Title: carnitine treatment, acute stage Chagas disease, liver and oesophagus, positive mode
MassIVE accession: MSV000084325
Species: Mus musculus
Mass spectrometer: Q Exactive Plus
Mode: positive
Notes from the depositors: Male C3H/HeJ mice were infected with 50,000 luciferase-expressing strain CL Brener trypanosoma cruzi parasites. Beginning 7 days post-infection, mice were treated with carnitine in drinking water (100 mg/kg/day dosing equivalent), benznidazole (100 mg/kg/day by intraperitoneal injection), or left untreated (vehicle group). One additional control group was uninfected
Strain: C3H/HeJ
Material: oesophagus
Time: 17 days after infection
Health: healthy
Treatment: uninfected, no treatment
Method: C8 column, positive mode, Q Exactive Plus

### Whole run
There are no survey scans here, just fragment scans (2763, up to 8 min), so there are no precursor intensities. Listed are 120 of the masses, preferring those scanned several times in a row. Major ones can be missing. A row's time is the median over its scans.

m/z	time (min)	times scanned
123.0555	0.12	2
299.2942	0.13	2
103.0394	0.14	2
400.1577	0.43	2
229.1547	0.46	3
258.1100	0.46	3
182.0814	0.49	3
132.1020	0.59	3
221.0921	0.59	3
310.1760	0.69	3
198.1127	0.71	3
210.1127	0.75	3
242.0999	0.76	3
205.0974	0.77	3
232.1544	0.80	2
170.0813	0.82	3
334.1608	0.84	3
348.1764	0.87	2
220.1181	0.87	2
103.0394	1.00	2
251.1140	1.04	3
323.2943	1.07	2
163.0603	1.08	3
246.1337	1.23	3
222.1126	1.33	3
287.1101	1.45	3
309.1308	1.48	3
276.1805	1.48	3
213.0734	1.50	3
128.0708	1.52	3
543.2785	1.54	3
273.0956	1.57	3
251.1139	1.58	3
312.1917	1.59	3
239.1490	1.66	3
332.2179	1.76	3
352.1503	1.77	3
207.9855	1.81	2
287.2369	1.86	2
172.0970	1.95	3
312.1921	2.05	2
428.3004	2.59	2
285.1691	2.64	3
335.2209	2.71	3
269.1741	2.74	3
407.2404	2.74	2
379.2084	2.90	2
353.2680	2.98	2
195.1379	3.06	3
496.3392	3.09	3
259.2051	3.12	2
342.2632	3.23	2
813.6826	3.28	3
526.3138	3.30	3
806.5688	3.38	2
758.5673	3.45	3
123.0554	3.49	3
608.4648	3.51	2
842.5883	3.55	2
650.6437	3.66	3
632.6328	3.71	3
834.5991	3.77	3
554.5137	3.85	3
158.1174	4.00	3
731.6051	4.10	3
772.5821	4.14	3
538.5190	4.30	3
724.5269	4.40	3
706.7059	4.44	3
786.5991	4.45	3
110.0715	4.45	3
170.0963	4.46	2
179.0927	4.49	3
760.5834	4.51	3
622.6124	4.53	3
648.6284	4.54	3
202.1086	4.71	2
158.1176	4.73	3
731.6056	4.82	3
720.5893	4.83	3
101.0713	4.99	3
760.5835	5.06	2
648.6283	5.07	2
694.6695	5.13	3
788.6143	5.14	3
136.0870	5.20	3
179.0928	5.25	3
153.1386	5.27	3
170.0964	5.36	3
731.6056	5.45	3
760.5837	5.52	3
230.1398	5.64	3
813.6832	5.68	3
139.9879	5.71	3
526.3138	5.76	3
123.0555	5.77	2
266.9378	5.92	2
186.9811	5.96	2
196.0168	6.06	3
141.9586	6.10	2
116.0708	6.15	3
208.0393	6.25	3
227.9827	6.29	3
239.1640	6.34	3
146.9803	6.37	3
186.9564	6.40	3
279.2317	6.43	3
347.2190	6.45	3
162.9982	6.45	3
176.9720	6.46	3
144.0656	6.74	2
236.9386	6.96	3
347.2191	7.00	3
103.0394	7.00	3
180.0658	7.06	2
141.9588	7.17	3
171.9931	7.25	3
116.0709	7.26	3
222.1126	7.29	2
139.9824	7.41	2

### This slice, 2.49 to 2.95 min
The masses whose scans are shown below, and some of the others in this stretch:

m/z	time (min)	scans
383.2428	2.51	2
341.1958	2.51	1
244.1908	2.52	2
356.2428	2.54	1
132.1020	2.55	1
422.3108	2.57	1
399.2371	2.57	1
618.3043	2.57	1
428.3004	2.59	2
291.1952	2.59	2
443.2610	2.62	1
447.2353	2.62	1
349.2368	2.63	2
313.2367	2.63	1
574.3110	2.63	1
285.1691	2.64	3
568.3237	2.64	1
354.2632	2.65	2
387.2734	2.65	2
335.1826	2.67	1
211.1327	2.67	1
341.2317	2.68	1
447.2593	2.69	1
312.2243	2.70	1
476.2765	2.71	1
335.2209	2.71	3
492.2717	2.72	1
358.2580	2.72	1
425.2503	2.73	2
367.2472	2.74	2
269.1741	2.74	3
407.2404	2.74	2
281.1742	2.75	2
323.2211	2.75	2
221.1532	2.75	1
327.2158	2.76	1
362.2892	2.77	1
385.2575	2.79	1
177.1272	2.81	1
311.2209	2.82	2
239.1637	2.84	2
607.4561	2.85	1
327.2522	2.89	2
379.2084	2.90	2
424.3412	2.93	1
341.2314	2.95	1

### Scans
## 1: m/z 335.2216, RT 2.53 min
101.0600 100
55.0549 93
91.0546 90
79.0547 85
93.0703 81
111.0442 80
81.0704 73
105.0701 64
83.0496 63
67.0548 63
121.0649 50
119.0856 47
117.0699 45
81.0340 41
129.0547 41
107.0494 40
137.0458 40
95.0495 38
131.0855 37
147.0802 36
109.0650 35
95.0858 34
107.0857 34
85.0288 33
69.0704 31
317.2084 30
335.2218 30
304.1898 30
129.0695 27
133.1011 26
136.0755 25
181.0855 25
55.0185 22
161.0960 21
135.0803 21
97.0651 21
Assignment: Composition C20H31O4+; not identified further.
Annotated peaks:
  m/z 55.0185 C3H3O+
  m/z 55.0549 C4H7+
  m/z 67.0548 C5H7+
  m/z 69.0704 C5H9+
  m/z 79.0547 C6H7+
  m/z 81.0340 C5H5O+
  m/z 81.0704 C6H9+
  m/z 83.0496 C5H7O+
  m/z 85.0288 C4H5O2+
  m/z 91.0546 C7H7+
  m/z 93.0703 C7H9+
  m/z 95.0495 C6H7O+
  m/z 95.0858 C7H11+
  m/z 97.0651 C6H9O+
  m/z 101.0600 C5H9O2+
  m/z 105.0701 C8H9+
  m/z 107.0494 C7H7O+
  m/z 107.0857 C8H11+
  m/z 109.0650 C7H9O+
  m/z 111.0442 C6H7O2+
  m/z 117.0699 C9H9+
  m/z 119.0856 C9H11+
  m/z 121.0649 C8H9O+
  m/z 129.0547 C6H9O3+
  m/z 129.0695 C10H9+
  m/z 131.0855 C10H11+
  m/z 133.1011 C10H13+
  m/z 135.0803 C9H11O+
  m/z 147.0802 C10H11O+ (loss of C10H20O3)
  m/z 161.0960 C11H13O+ (loss of C9H18O3)
  m/z 181.0855 C10H13O3+ (loss of C10H18O)
  m/z 335.2218 C20H31O4+ precursor
Possible structures (probability):
  PGI2, CCCCCC(O)C=CC1C(O)CC2OC(=CCCCC(=O)O)CC21 as [M+H-H2O]+, p=0.25
  6-keto-PGF1a, CCCCCC(O)C=CC1C(O)CC(O)C1CC(=O)CCCCC(=O)O as [M+H-2H2O]+, p=0.08
  something else, p=0.67

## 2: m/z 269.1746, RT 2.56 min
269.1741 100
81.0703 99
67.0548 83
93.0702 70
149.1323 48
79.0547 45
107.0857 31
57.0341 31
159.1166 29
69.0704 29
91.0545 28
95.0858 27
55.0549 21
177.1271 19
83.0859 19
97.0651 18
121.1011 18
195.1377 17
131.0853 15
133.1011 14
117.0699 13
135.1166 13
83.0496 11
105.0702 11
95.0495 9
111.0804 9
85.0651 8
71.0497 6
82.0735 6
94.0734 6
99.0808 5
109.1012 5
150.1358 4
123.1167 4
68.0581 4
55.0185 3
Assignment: Composition C15H25O4+; not identified further.
Annotated peaks:
  m/z 55.0549 C4H7+
  m/z 57.0341 C3H5O+
  m/z 67.0548 C5H7+
  m/z 69.0704 C5H9+
  m/z 71.0497 C4H7O+ (loss of C11H18O3)
  m/z 79.0547 C6H7+ (loss of C9H18O4)
  m/z 81.0703 C6H9+ (loss of C9H16O4)
  m/z 83.0496 C5H7O+ (loss of C10H18O3)
  m/z 83.0859 C6H11+ (loss of C9H14O4)
  m/z 85.0651 C5H9O+ (loss of C10H16O3)
  m/z 91.0545 C7H7+ (loss of C8H18O4)
  m/z 93.0702 C7H9+ (loss of C8H16O4)
  m/z 95.0495 C6H7O+ (loss of C9H18O3)
  m/z 95.0858 C7H11+ (loss of C8H14O4)
  m/z 97.0651 C6H9O+ (loss of C9H16O3)
  m/z 99.0808 C6H11O+ (loss of C9H14O3)
  m/z 105.0702 C8H9+ (loss of C7H16O4)
  m/z 107.0857 C8H11+ (loss of C7H14O4)
  m/z 109.1012 C8H13+ (loss of C7H12O4)
  m/z 111.0804 C7H11O+ (loss of C8H14O3)
  m/z 117.0699 C9H9+
  m/z 123.1167 C9H15+ (loss of C6H10O4)
  m/z 131.0853 C10H11+
  m/z 133.1011 C10H13+ (loss of C5H12O4)
  m/z 135.1166 C10H15+ (loss of C5H10O4)
  m/z 149.1323 C11H17+ (loss of C4H8O4)
  m/z 159.1166 C12H15+
  m/z 177.1271 C12H17O+ (loss of C3H8O3)
  m/z 195.1377 C12H19O2+ (loss of C3H6O2)
  m/z 269.1741 C15H25O4+ precursor

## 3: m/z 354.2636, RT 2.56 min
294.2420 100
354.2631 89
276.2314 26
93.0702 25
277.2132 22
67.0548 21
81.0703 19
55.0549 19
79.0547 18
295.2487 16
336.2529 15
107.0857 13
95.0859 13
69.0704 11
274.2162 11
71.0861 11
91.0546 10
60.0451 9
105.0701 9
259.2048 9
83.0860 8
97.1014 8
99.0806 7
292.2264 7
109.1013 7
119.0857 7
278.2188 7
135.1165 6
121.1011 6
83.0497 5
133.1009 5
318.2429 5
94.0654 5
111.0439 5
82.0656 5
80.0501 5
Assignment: Composition C20H36NO4+; not identified further.
Annotated peaks:
  m/z 55.0549 C4H7+
  m/z 60.0451 C2H6NO+
  m/z 67.0548 C5H7+
  m/z 69.0704 C5H9+
  m/z 71.0861 C5H11+
  m/z 79.0547 C6H7+
  m/z 80.0501 C5H6N+
  m/z 81.0703 C6H9+
  m/z 82.0656 C5H8N+
  m/z 83.0497 C5H7O+
  m/z 83.0860 C6H11+
  m/z 91.0546 C7H7+
  m/z 93.0702 C7H9+
  m/z 94.0654 C6H8N+
  m/z 95.0859 C7H11+
  m/z 97.1014 C7H13+
  m/z 99.0806 C6H11O+
  m/z 105.0701 C8H9+
  m/z 107.0857 C8H11+
  m/z 109.1013 C8H13+
  m/z 111.0439 C6H7O2+
  m/z 119.0857 C9H11+
  m/z 133.1009 C10H13+
  m/z 135.1165 C10H15+
  m/z 274.2162 C18H28NO+
  m/z 318.2429 C20H32NO2+ (loss of 2 H2O)
  m/z 336.2529 C20H34NO3+ (loss of H2O)
  m/z 354.2631 C20H36NO4+ precursor

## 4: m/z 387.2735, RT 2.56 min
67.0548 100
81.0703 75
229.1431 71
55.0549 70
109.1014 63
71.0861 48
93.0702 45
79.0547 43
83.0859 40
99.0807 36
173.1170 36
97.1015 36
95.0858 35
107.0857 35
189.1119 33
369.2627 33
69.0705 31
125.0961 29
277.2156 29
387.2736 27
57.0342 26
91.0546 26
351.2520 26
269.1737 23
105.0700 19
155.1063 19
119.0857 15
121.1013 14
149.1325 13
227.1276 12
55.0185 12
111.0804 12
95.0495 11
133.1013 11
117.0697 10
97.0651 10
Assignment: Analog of FA 16:1; mass difference +132.0423, +C5H8O4. (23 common, 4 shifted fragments) Likely C21H38O6, observed as [M+H]+. The formula is firmer than the structure.
Annotated peaks:
  m/z 55.0185 C3H3O+
  m/z 55.0549 C4H7+
  m/z 57.0342 C3H5O+
  m/z 67.0548 C5H7+
  m/z 69.0705 C5H9+
  m/z 71.0861 C5H11+
  m/z 79.0547 C6H7+
  m/z 81.0703 C6H9+
  m/z 83.0859 C6H11+
  m/z 91.0546 C7H7+
  m/z 93.0702 C7H9+
  m/z 95.0858 C7H11+
  m/z 97.0651 C6H9O+
  m/z 97.1015 C7H13+
  m/z 99.0807 C6H11O+
  m/z 107.0857 C8H11+
  m/z 109.1014 C8H13+
  m/z 111.0804 C7H11O+
  m/z 125.0961 C8H13O+
  m/z 149.1325 C11H17+
  m/z 189.1119 C9H17O4+ (loss of C12H22O2)
  m/z 227.1276 C12H19O4+ (loss of C9H20O2)
  m/z 229.1431 C12H21O4+ (loss of C9H18O2)
  m/z 369.2627 C21H37O5+ (loss of H2O)
  m/z 387.2736 C21H39O6+ precursor

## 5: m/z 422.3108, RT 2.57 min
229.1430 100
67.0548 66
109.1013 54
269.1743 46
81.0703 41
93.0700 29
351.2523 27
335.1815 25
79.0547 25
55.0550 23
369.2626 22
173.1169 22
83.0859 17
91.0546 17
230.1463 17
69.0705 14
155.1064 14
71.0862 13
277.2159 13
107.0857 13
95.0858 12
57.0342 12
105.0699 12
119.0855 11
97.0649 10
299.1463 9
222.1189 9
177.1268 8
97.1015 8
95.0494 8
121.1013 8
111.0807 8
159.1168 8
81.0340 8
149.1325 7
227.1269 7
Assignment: Likely the lipid MG 18:1;O3 (C21H40O7, [M+NH4]+).
Annotated peaks:
  m/z 55.0550 C4H7+
  m/z 57.0342 C3H5O+
  m/z 67.0548 C5H7+
  m/z 69.0705 C5H9+
  m/z 71.0862 C5H11+
  m/z 79.0547 C6H7+
  m/z 81.0340 C5H5O+
  m/z 81.0703 C6H9+
  m/z 83.0859 C6H11+
  m/z 91.0546 C7H7+
  m/z 93.0700 C7H9+
  m/z 95.0494 C6H7O+
  m/z 95.0858 C7H11+
  m/z 97.0649 C6H9O+
  m/z 97.1015 C7H13+
  m/z 105.0699 C8H9+
  m/z 107.0857 C8H11+
  m/z 109.1013 C8H13+
  m/z 111.0807 C7H11O+
  m/z 119.0855 C9H11+
  m/z 149.1325 C11H17+
  m/z 155.1064 C9H15O2+
  m/z 159.1168 C12H15+
  m/z 173.1169 C9H17O3+
  m/z 229.1430 C12H21O4+
  m/z 277.2159 C18H29O2+
  m/z 351.2523 C21H35O4+

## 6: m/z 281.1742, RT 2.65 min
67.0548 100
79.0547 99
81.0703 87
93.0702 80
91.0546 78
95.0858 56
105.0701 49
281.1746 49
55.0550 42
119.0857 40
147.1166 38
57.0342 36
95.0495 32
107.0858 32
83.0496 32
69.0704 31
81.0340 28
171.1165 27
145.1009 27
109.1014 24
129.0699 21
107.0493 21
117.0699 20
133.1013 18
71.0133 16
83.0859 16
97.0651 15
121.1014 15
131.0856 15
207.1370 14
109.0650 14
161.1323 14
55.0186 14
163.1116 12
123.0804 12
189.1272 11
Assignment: Composition C16H25O4+; not identified further.
Annotated peaks:
  m/z 55.0186 C3H3O+
  m/z 55.0550 C4H7+
  m/z 57.0342 C3H5O+
  m/z 67.0548 C5H7+
  m/z 69.0704 C5H9+
  m/z 71.0133 C3H3O2+
  m/z 79.0547 C6H7+
  m/z 81.0340 C5H5O+
  m/z 81.0703 C6H9+
  m/z 83.0496 C5H7O+ (loss of C11H18O3)
  m/z 83.0859 C6H11+ (loss of C10H14O4)
  m/z 91.0546 C7H7+ (loss of C9H18O4)
  m/z 93.0702 C7H9+ (loss of C9H16O4)
  m/z 95.0495 C6H7O+ (loss of C10H18O3)
  m/z 95.0858 C7H11+ (loss of C9H14O4)
  m/z 97.0651 C6H9O+ (loss of C10H16O3)
  m/z 105.0701 C8H9+ (loss of C8H16O4)
  m/z 107.0493 C7H7O+ (loss of C9H18O3)
  m/z 107.0858 C8H11+ (loss of C8H14O4)
  m/z 109.0650 C7H9O+ (loss of C9H16O3)
  m/z 109.1014 C8H13+ (loss of C8H12O4)
  m/z 117.0699 C9H9+ (loss of C7H16O4)
  m/z 119.0857 C9H11+ (loss of C7H14O4)
  m/z 123.0804 C8H11O+ (loss of C8H14O3)
  m/z 129.0699 C10H9+
  m/z 131.0856 C10H11+ (loss of C6H14O4)
  m/z 133.1013 C10H13+ (loss of C6H12O4)
  m/z 145.1009 C11H13+ (loss of C5H12O4)
  m/z 147.1166 C11H15+ (loss of C5H10O4)
  m/z 161.1323 C12H17+ (loss of C4H8O4)
  m/z 163.1116 C11H15O+ (loss of C5H10O3)
  m/z 171.1165 C13H15+
  m/z 189.1272 C13H17O+ (loss of C3H8O3)
  m/z 281.1746 C16H25O4+ precursor

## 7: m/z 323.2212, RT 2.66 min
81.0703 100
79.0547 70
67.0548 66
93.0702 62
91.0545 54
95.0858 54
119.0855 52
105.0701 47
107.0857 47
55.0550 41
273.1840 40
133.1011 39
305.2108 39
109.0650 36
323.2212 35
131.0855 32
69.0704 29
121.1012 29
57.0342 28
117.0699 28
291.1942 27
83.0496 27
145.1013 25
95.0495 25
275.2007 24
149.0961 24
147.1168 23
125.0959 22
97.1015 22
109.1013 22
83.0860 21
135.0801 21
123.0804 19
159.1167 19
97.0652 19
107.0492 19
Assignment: Composition C19H31O4+; not identified further.
Annotated peaks:
  m/z 55.0550 C4H7+
  m/z 57.0342 C3H5O+
  m/z 67.0548 C5H7+
  m/z 69.0704 C5H9+
  m/z 79.0547 C6H7+
  m/z 81.0703 C6H9+
  m/z 83.0496 C5H7O+
  m/z 83.0860 C6H11+
  m/z 91.0545 C7H7+
  m/z 93.0702 C7H9+
  m/z 95.0495 C6H7O+
  m/z 95.0858 C7H11+
  m/z 97.0652 C6H9O+
  m/z 97.1015 C7H13+
  m/z 105.0701 C8H9+
  m/z 107.0492 C7H7O+
  m/z 107.0857 C8H11+
  m/z 109.0650 C7H9O+
  m/z 109.1013 C8H13+
  m/z 117.0699 C9H9+
  m/z 119.0855 C9H11+
  m/z 123.0804 C8H11O+
  m/z 125.0959 C8H13O+ (loss of C11H18O3)
  m/z 131.0855 C10H11+ (loss of C9H20O4)
  m/z 133.1011 C10H13+ (loss of C9H18O4)
  m/z 135.0801 C9H11O+ (loss of C10H20O3)
  m/z 145.1013 C11H13+ (loss of C8H18O4)
  m/z 147.1168 C11H15+ (loss of C8H16O4)
  m/z 149.0961 C10H13O+ (loss of C9H18O3)
  m/z 159.1167 C12H15+ (loss of C7H16O4)
  m/z 275.2007 C18H27O2+ (loss of CH4O2)
  m/z 305.2108 C19H29O3+ (loss of H2O)
  m/z 323.2212 C19H31O4+ precursor

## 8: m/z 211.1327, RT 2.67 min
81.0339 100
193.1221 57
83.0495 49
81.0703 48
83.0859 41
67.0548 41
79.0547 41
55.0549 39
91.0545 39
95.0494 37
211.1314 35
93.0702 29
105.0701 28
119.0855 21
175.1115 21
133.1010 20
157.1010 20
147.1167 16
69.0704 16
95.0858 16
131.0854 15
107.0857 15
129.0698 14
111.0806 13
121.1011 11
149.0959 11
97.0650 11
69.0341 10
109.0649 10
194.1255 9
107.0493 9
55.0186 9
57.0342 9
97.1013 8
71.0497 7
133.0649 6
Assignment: Composition C12H19O3+; not identified further.
Annotated peaks:
  m/z 55.0186 C3H3O+ (loss of C9H16O2)
  m/z 55.0549 C4H7+ (loss of C8H12O3)
  m/z 57.0342 C3H5O+ (loss of C9H14O2)
  m/z 67.0548 C5H7+ (loss of C7H12O3)
  m/z 69.0341 C4H5O+ (loss of C8H14O2)
  m/z 69.0704 C5H9+ (loss of C7H10O3)
  m/z 71.0497 C4H7O+ (loss of C8H12O2)
  m/z 79.0547 C6H7+ (loss of C6H12O3)
  m/z 81.0339 C5H5O+ (loss of C7H14O2)
  m/z 81.0703 C6H9+ (loss of C6H10O3)
  m/z 83.0495 C5H7O+ (loss of C7H12O2)
  m/z 83.0859 C6H11+ (loss of C6H8O3)
  m/z 91.0545 C7H7+ (loss of C5H12O3)
  m/z 93.0702 C7H9+ (loss of C5H10O3)
  m/z 95.0494 C6H7O+ (loss of C6H12O2)
  m/z 95.0858 C7H11+ (loss of C5H8O3)
  m/z 97.0650 C6H9O+ (loss of C6H10O2)
  m/z 97.1013 C7H13+ (loss of C5H6O3)
  m/z 105.0701 C8H9+ (loss of C4H10O3)
  m/z 107.0493 C7H7O+ (loss of C5H12O2)
  m/z 107.0857 C8H11+ (loss of C4H8O3)
  m/z 109.0649 C7H9O+ (loss of C5H10O2)
  m/z 111.0806 C7H11O+ (loss of C5H8O2)
  m/z 119.0855 C9H11+ (loss of C3H8O3)
  m/z 129.0698 C10H9+
  m/z 131.0854 C10H11+
  m/z 133.0649 C9H9O+
  m/z 133.1010 C10H13+ (loss of C2H6O3)
  m/z 147.1167 C11H15+ (loss of CH2O2 + H2O)
  m/z 149.0959 C10H13O+ (loss of C2H6O2)
  m/z 157.1010 C12H13+ (loss of 3 H2O)
  m/z 175.1115 C12H15O+ (loss of 2 H2O)
  m/z 193.1221 C12H17O2+ (loss of H2O)
  m/z 211.1314 C12H19O3+ precursor

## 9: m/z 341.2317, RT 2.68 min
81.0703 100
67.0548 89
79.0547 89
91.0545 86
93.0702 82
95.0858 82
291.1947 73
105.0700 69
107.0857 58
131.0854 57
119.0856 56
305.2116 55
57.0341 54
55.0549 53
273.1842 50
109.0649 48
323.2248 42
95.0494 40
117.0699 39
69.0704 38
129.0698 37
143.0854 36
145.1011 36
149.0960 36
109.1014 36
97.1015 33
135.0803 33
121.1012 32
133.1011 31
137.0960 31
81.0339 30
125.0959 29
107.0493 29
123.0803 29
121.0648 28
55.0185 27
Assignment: Composition C19H33O5+; not identified further.
Annotated peaks:
  m/z 55.0185 C3H3O+
  m/z 55.0549 C4H7+
  m/z 57.0341 C3H5O+
  m/z 67.0548 C5H7+
  m/z 69.0704 C5H9+
  m/z 79.0547 C6H7+
  m/z 81.0339 C5H5O+
  m/z 81.0703 C6H9+
  m/z 91.0545 C7H7+
  m/z 93.0702 C7H9+
  m/z 95.0494 C6H7O+
  m/z 95.0858 C7H11+
  m/z 97.1015 C7H13+
  m/z 105.0700 C8H9+
  m/z 107.0493 C7H7O+
  m/z 107.0857 C8H11+
  m/z 109.0649 C7H9O+
  m/z 109.1014 C8H13+
  m/z 117.0699 C9H9+
  m/z 119.0856 C9H11+
  m/z 121.0648 C8H9O+
  m/z 123.0803 C8H11O+
  m/z 125.0959 C8H13O+
  m/z 129.0698 C10H9+
  m/z 131.0854 C10H11+
  m/z 133.1011 C10H13+
  m/z 135.0803 C9H11O+
  m/z 137.0960 C9H13O+
  m/z 143.0854 C11H11+
  m/z 145.1011 C11H13+
  m/z 149.0960 C10H13O+ (loss of C9H20O4)
  m/z 305.2116 C19H29O3+ (loss of 2 H2O)

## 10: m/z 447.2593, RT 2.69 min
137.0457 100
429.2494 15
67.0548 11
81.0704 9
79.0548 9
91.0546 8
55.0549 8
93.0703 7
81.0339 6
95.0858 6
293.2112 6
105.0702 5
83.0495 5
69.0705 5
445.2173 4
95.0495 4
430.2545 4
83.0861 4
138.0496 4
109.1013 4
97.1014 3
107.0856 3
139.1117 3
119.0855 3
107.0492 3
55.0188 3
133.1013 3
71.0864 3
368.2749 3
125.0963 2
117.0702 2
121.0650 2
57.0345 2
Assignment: Tentative formulas, best first: C23H35N4O5+ 0.60; C23H43O4S2+ 0.39. Top candidate: [M+H]+ of C23H34N4O5. If C23H35N4O5+: assigned ions: 429.2494 C23H33N4O4+, 293.2112 C18H29O3+, 105.0702 C8H9+, 95.0858 C7H11+, 95.0495 C6H7O+, 93.0703 C7H9+, 91.0546 C7H7+, 83.0495 C5H7O+, 81.0704 C6H9+, 81.0339 C5H5O+, 79.0548 C6H7+, 69.0705 C5H9+, 67.0548 C5H7+, 55.0549 C4H7+. Mass differences fit H2O to 429.2494.

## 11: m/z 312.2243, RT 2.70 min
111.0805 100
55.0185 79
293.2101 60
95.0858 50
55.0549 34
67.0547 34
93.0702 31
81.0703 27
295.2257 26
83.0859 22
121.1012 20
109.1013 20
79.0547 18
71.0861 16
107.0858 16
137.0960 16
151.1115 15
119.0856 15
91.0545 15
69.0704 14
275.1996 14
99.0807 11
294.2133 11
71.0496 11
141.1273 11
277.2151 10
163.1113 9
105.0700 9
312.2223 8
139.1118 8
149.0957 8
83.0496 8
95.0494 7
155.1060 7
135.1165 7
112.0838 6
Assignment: Fragments with one fitting formula: 111.0805 C7H11O+, 109.1013 C8H13+, 107.0858 C8H11+, 105.0700 C8H9+, 99.0807 C6H11O+, 95.0858 C7H11+, 95.0494 C6H7O+, 93.0702 C7H9+, 91.0545 C7H7+, 83.0859 C6H11+, 83.0496 C5H7O+, 81.0703 C6H9+, 79.0547 C6H7+, 71.0861 C5H11+, 71.0496 C4H7O+, 69.0704 C5H9+, 67.0547 C5H7+, 55.0549 C4H7+, 55.0185 C3H3O+.

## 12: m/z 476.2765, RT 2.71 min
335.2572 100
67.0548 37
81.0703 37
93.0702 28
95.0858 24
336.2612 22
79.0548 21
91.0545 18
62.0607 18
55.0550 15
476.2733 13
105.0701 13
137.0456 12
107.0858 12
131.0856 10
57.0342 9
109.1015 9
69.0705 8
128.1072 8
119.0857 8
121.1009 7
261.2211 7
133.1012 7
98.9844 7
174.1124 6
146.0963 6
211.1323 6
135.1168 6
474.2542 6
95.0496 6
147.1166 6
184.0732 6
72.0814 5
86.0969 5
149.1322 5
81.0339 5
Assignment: Composition C23H43NO7P+; not identified further.
Annotated peaks:
  m/z 55.0550 C4H7+
  m/z 57.0342 C3H5O+
  m/z 62.0607 C2H8NO+
  m/z 67.0548 C5H7+
  m/z 69.0705 C5H9+
  m/z 72.0814 C4H10N+
  m/z 79.0548 C6H7+
  m/z 81.0339 C5H5O+
  m/z 81.0703 C6H9+
  m/z 86.0969 C5H12N+
  m/z 91.0545 C7H7+
  m/z 93.0702 C7H9+
  m/z 95.0496 C6H7O+
  m/z 95.0858 C7H11+
  m/z 98.9844 H4O4P+
  m/z 105.0701 C8H9+
  m/z 107.0858 C8H11+
  m/z 109.1015 C8H13+
  m/z 119.0857 C9H11+
  m/z 128.1072 C7H14NO+
  m/z 131.0856 C10H11+
  m/z 133.1012 C10H13+
  m/z 135.1168 C10H15+
  m/z 146.0963 C10H12N+
  m/z 147.1166 C11H15+
  m/z 149.1322 C11H17+
  m/z 174.1124 C8H16NO3+
  m/z 184.0732 C5H15NO4P+
  m/z 261.2211 C18H29O+
  m/z 476.2733 C23H43NO7P+ precursor

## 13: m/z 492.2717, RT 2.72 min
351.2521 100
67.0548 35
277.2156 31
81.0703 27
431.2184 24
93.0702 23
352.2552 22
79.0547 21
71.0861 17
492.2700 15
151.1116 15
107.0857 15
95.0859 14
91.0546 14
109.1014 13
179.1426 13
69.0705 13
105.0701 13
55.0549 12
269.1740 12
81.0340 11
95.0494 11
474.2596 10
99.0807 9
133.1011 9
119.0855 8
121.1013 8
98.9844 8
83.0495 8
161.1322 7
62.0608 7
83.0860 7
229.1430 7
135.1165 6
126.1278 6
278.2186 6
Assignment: Ion formula probably C23H43NO8P+.
Annotated peaks:
  m/z 55.0549 C4H7+
  m/z 62.0608 C2H8NO+
  m/z 67.0548 C5H7+
  m/z 69.0705 C5H9+
  m/z 71.0861 C5H11+
  m/z 79.0547 C6H7+
  m/z 81.0340 C5H5O+
  m/z 81.0703 C6H9+
  m/z 83.0495 C5H7O+
  m/z 83.0860 C6H11+
  m/z 91.0546 C7H7+
  m/z 93.0702 C7H9+
  m/z 95.0494 C6H7O+
  m/z 95.0859 C7H11+
  m/z 98.9844 H4O4P+
  m/z 99.0807 C6H11O+
  m/z 105.0701 C8H9+
  m/z 107.0857 C8H11+
  m/z 109.1014 C8H13+
  m/z 119.0855 C9H11+
  m/z 126.1278 C8H16N+
  m/z 133.1011 C10H13+
  m/z 135.1165 C10H15+
  m/z 151.1116 C10H15O+
  m/z 161.1322 C12H17+
  m/z 179.1426 C12H19O+
  m/z 229.1430 C12H21O4+
  m/z 277.2156 C18H29O2+
  m/z 431.2184 C21H36O7P+ (loss of C2H7NO)
  m/z 492.2700 C23H43NO8P+ precursor

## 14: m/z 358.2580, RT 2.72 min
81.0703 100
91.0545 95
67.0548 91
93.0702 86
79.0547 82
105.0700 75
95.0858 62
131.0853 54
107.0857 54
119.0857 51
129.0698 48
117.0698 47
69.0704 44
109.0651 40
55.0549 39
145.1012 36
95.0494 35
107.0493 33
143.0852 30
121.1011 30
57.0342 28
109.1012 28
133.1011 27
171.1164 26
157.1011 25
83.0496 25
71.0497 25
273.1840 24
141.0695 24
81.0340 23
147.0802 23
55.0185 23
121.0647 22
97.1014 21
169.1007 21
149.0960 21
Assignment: Ion C19H36NO5+, likely [M+NH4]+ of C19H32O5; structure open.
Annotated peaks:
  m/z 55.0185 C3H3O+
  m/z 55.0549 C4H7+
  m/z 57.0342 C3H5O+
  m/z 67.0548 C5H7+
  m/z 69.0704 C5H9+
  m/z 71.0497 C4H7O+
  m/z 79.0547 C6H7+
  m/z 81.0340 C5H5O+
  m/z 81.0703 C6H9+
  m/z 83.0496 C5H7O+
  m/z 91.0545 C7H7+
  m/z 93.0702 C7H9+
  m/z 95.0494 C6H7O+
  m/z 95.0858 C7H11+
  m/z 97.1014 C7H13+
  m/z 105.0700 C8H9+
  m/z 107.0493 C7H7O+
  m/z 107.0857 C8H11+
  m/z 109.0651 C7H9O+
  m/z 109.1012 C8H13+
  m/z 117.0698 C9H9+
  m/z 119.0857 C9H11+
  m/z 121.0647 C8H9O+
  m/z 129.0698 C10H9+
  m/z 131.0853 C10H11+
  m/z 133.1011 C10H13+
  m/z 141.0695 C11H9+
  m/z 143.0852 C11H11+
  m/z 145.1012 C11H13+
  m/z 147.0802 C10H11O+
  m/z 149.0960 C10H13O+
  m/z 157.1011 C12H13+
  m/z 169.1007 C13H13+
  m/z 171.1164 C13H15+

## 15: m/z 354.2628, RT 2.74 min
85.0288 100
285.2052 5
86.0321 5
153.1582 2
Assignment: A weak lead: CAR 13:1;O, C20H37NO5, [M+H-H2O]+.
Annotated peaks:
  m/z 85.0288 C4H5O2+

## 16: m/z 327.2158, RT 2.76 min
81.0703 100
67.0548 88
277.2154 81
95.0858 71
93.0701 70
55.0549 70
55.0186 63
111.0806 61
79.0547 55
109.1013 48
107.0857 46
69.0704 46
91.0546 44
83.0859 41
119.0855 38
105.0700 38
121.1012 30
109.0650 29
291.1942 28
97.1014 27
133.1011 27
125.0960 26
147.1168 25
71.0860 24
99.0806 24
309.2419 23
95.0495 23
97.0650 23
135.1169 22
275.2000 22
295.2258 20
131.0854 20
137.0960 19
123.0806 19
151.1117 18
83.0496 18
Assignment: Ion C18H31O5+, likely [M+H]+ of C18H30O5; structure open.
Annotated peaks:
  m/z 55.0186 C3H3O+
  m/z 55.0549 C4H7+
  m/z 67.0548 C5H7+
  m/z 69.0704 C5H9+
  m/z 71.0860 C5H11+
  m/z 79.0547 C6H7+
  m/z 81.0703 C6H9+
  m/z 83.0496 C5H7O+
  m/z 83.0859 C6H11+
  m/z 91.0546 C7H7+
  m/z 93.0701 C7H9+
  m/z 95.0495 C6H7O+
  m/z 95.0858 C7H11+
  m/z 97.0650 C6H9O+
  m/z 97.1014 C7H13+
  m/z 99.0806 C6H11O+
  m/z 105.0700 C8H9+
  m/z 107.0857 C8H11+
  m/z 109.0650 C7H9O+
  m/z 109.1013 C8H13+
  m/z 111.0806 C7H11O+
  m/z 119.0855 C9H11+
  m/z 123.0806 C8H11O+
  m/z 125.0960 C8H13O+
  m/z 131.0854 C10H11+
  m/z 133.1011 C10H13+ (loss of C8H18O5)
  m/z 135.1169 C10H15+ (loss of C8H16O5)
  m/z 137.0960 C9H13O+ (loss of C9H18O4)
  m/z 147.1168 C11H15+ (loss of C7H16O5)
  m/z 151.1117 C10H15O+ (loss of C8H16O4)

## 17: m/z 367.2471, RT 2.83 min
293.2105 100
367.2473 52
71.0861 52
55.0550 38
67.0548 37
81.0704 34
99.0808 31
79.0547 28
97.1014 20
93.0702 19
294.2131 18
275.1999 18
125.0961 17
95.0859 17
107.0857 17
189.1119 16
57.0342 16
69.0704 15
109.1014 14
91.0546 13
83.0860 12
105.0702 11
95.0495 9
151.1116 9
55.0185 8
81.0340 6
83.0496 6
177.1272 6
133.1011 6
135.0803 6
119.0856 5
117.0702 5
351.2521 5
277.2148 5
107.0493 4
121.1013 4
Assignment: Composition C21H35O5+; not identified further.
Annotated peaks:
  m/z 55.0185 C3H3O+
  m/z 55.0550 C4H7+
  m/z 57.0342 C3H5O+
  m/z 67.0548 C5H7+
  m/z 69.0704 C5H9+
  m/z 71.0861 C5H11+
  m/z 79.0547 C6H7+
  m/z 81.0340 C5H5O+
  m/z 81.0704 C6H9+
  m/z 83.0496 C5H7O+
  m/z 83.0860 C6H11+
  m/z 91.0546 C7H7+
  m/z 93.0702 C7H9+
  m/z 95.0495 C6H7O+
  m/z 95.0859 C7H11+
  m/z 97.1014 C7H13+
  m/z 99.0808 C6H11O+
  m/z 105.0702 C8H9+
  m/z 107.0493 C7H7O+
  m/z 107.0857 C8H11+
  m/z 109.1014 C8H13+
  m/z 117.0702 C9H9+
  m/z 119.0856 C9H11+
  m/z 125.0961 C8H13O+
  m/z 133.1011 C10H13+
  m/z 135.0803 C9H11O+
  m/z 151.1116 C10H15O+
  m/z 177.1272 C12H17O+ (loss of C9H18O4)
  m/z 189.1119 C9H17O4+ (loss of C12H18O)
  m/z 293.2105 C18H29O3+ (loss of C3H6O2)
  m/z 367.2473 C21H35O5+ precursor

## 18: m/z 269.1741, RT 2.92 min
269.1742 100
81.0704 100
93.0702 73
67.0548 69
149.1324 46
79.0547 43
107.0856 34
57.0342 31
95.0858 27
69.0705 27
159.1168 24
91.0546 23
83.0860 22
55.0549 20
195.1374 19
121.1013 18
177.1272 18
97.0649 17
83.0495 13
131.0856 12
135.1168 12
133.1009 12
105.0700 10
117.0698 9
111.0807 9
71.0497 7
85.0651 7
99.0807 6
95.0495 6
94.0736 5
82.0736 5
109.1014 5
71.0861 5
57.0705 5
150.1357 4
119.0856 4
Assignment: Composition C15H25O4+; not identified further.
Annotated peaks:
  m/z 55.0549 C4H7+
  m/z 57.0342 C3H5O+
  m/z 57.0705 C4H9+
  m/z 67.0548 C5H7+
  m/z 69.0705 C5H9+
  m/z 71.0497 C4H7O+ (loss of C11H18O3)
  m/z 71.0861 C5H11+ (loss of C10H14O4)
  m/z 79.0547 C6H7+ (loss of C9H18O4)
  m/z 81.0704 C6H9+ (loss of C9H16O4)
  m/z 83.0495 C5H7O+ (loss of C10H18O3)
  m/z 83.0860 C6H11+ (loss of C9H14O4)
  m/z 85.0651 C5H9O+ (loss of C10H16O3)
  m/z 91.0546 C7H7+ (loss of C8H18O4)
  m/z 93.0702 C7H9+ (loss of C8H16O4)
  m/z 95.0495 C6H7O+ (loss of C9H18O3)
  m/z 95.0858 C7H11+ (loss of C8H14O4)
  m/z 97.0649 C6H9O+ (loss of C9H16O3)
  m/z 99.0807 C6H11O+ (loss of C9H14O3)
  m/z 105.0700 C8H9+ (loss of C7H16O4)
  m/z 107.0856 C8H11+ (loss of C7H14O4)
  m/z 109.1014 C8H13+ (loss of C7H12O4)
  m/z 111.0807 C7H11O+ (loss of C8H14O3)
  m/z 117.0698 C9H9+
  m/z 119.0856 C9H11+ (loss of C6H14O4)
  m/z 131.0856 C10H11+
  m/z 133.1009 C10H13+ (loss of C5H12O4)
  m/z 135.1168 C10H15+ (loss of C5H10O4)
  m/z 149.1324 C11H17+ (loss of C4H8O4)
  m/z 159.1168 C12H15+
  m/z 177.1272 C12H17O+ (loss of C3H8O3)
  m/z 269.1742 C15H25O4+ precursor

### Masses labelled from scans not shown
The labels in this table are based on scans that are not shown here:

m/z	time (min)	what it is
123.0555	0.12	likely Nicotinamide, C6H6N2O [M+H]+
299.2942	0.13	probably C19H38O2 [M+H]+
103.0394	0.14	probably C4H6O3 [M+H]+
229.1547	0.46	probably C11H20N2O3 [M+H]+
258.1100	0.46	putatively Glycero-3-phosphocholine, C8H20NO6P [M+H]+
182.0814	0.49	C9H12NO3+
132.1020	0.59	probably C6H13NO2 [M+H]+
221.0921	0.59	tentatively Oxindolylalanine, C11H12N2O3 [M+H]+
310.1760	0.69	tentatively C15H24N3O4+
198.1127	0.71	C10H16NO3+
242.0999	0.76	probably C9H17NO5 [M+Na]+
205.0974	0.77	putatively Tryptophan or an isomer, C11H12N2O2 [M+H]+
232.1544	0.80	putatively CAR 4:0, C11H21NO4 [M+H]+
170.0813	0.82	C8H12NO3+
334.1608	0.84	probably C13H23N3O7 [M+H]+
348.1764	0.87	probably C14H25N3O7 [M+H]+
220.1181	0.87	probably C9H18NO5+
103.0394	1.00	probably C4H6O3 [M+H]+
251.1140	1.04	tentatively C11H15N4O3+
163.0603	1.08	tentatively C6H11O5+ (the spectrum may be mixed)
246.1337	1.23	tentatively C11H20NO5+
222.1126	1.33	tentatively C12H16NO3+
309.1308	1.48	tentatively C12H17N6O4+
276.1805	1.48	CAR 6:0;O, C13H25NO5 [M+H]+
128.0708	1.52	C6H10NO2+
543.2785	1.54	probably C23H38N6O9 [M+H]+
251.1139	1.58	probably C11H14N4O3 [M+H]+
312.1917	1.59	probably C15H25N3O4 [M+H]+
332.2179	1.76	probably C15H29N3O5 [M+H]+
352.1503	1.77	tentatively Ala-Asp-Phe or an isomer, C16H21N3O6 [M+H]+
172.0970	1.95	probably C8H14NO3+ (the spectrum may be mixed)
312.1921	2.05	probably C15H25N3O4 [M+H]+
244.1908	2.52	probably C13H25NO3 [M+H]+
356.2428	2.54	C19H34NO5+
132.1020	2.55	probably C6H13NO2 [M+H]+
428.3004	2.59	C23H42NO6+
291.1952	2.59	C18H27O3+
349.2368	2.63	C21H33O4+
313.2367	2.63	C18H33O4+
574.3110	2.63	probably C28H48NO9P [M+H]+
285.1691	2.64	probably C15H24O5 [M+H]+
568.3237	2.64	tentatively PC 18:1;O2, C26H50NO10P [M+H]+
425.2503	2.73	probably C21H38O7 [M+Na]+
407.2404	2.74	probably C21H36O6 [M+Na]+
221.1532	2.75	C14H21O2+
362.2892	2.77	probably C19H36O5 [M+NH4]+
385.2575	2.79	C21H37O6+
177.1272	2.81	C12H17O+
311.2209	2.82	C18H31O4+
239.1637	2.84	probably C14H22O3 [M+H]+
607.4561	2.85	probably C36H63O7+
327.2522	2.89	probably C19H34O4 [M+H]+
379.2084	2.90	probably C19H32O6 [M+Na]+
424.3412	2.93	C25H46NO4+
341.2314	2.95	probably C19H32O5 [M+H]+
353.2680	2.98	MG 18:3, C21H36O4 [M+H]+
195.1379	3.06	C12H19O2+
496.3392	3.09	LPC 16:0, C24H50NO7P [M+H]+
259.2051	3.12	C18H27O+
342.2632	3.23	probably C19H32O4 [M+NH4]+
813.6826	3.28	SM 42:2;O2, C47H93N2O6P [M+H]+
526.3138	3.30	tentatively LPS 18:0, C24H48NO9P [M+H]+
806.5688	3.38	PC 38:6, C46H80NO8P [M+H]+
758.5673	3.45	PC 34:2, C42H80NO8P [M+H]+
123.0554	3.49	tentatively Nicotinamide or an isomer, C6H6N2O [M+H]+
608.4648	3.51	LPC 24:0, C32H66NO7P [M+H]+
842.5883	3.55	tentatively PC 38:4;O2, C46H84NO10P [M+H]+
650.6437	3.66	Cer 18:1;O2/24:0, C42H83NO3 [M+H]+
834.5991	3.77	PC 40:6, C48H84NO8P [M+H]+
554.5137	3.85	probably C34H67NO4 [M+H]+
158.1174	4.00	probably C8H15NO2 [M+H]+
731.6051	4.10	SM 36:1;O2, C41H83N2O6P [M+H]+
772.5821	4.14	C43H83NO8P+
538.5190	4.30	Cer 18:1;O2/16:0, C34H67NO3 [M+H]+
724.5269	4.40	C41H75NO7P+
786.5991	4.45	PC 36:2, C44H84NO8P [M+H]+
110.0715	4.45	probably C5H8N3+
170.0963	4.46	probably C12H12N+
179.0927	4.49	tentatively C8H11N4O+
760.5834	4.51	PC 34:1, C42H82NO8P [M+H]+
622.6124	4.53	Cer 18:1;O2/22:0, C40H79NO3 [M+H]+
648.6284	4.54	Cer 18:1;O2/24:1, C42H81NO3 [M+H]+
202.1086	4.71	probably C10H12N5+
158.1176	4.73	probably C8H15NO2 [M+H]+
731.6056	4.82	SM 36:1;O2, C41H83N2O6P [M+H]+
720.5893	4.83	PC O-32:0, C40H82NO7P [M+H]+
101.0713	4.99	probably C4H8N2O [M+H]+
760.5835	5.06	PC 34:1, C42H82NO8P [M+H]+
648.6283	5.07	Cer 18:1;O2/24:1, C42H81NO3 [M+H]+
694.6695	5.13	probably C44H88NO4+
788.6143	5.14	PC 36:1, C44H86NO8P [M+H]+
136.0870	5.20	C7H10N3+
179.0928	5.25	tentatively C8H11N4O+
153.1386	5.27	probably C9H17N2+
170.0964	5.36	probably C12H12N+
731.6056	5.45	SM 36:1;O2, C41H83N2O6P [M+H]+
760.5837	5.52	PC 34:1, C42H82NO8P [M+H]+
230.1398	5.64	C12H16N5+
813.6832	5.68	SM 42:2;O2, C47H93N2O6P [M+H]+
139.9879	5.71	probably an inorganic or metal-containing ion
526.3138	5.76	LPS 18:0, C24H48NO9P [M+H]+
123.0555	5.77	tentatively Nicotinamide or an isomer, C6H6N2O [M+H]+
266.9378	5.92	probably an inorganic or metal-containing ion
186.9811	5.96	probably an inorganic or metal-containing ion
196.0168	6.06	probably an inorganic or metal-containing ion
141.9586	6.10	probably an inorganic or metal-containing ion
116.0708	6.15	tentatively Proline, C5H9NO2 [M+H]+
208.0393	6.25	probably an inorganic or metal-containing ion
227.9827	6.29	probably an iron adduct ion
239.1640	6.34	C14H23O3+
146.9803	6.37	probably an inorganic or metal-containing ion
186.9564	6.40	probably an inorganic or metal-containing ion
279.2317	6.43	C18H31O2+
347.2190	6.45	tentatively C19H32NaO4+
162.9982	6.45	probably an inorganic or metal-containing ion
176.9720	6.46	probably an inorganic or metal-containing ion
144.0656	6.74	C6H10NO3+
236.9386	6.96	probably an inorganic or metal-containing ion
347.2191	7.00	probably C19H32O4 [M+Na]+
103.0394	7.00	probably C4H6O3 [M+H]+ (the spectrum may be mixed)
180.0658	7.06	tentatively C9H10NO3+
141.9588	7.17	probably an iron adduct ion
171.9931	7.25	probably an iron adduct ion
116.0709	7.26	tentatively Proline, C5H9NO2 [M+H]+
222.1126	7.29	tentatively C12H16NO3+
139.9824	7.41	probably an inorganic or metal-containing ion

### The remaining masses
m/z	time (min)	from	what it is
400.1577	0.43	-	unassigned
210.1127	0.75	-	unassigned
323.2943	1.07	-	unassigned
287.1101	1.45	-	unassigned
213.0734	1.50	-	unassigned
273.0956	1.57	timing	probably [M+Na]+ of the molecule that gives 251.1139 (C11H14N4O3)
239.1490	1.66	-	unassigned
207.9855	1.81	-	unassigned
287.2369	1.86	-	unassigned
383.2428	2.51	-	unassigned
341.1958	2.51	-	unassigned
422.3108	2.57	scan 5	likely MG 18:1;O3, C21H40O7 [M+NH4]+
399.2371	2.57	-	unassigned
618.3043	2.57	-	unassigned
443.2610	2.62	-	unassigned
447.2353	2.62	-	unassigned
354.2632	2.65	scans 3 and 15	tentatively CAR 13:1;O, C20H37NO5 [M+H-H2O]+
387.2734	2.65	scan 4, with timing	probably [M+H-H2O]+ of the molecule that gives 422.3108 (likely MG 18:1;O3)
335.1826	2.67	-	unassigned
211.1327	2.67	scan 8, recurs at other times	C12H19O3+ (perhaps background, or a peak's tail)
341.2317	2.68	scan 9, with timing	probably [M+H]+ of the molecule that gives 358.2580 (C19H32O5)
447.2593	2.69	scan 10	unassigned
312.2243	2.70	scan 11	unassigned
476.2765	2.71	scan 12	C23H43NO7P+
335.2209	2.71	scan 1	C20H31O4+
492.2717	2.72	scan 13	tentatively C23H43NO8P+
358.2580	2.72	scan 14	probably C19H32O5 [M+NH4]+
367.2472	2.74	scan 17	C21H35O5+
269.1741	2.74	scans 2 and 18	C15H25O4+
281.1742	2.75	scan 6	C16H25O4+
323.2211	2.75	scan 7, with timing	probably [M+H-H2O]+ of the molecule that gives 358.2580 (C19H32O5)
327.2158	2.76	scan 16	probably C18H30O5 [M+H]+
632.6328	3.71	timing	probably [M+H-H2O]+ of the molecule that gives 650.6437 (Cer 18:1;O2/24:0)
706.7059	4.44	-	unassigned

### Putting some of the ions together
- At 1.58 min, 2 masses probably come from one molecule, C11H14N4O3: 251.1139 [M+H]+ and 273.0956 [M+Na]+.
- At 2.57 min, 2 masses probably come from one molecule, likely MG 18:1;O3 (C21H40O7): 422.3108 [M+NH4]+ and 387.2734 [M+H-H2O]+.
- At 2.72 min, 3 masses probably come from one molecule, C19H32O5: 358.2580 [M+NH4]+, 341.2317 [M+H]+ and 323.2211 [M+H-H2O]+.
- At 3.66 min, 2 masses probably come from one molecule, Cer 18:1;O2/24:0 (C42H83NO3): 650.6437 [M+H]+ and 632.6328 [M+H-H2O]+.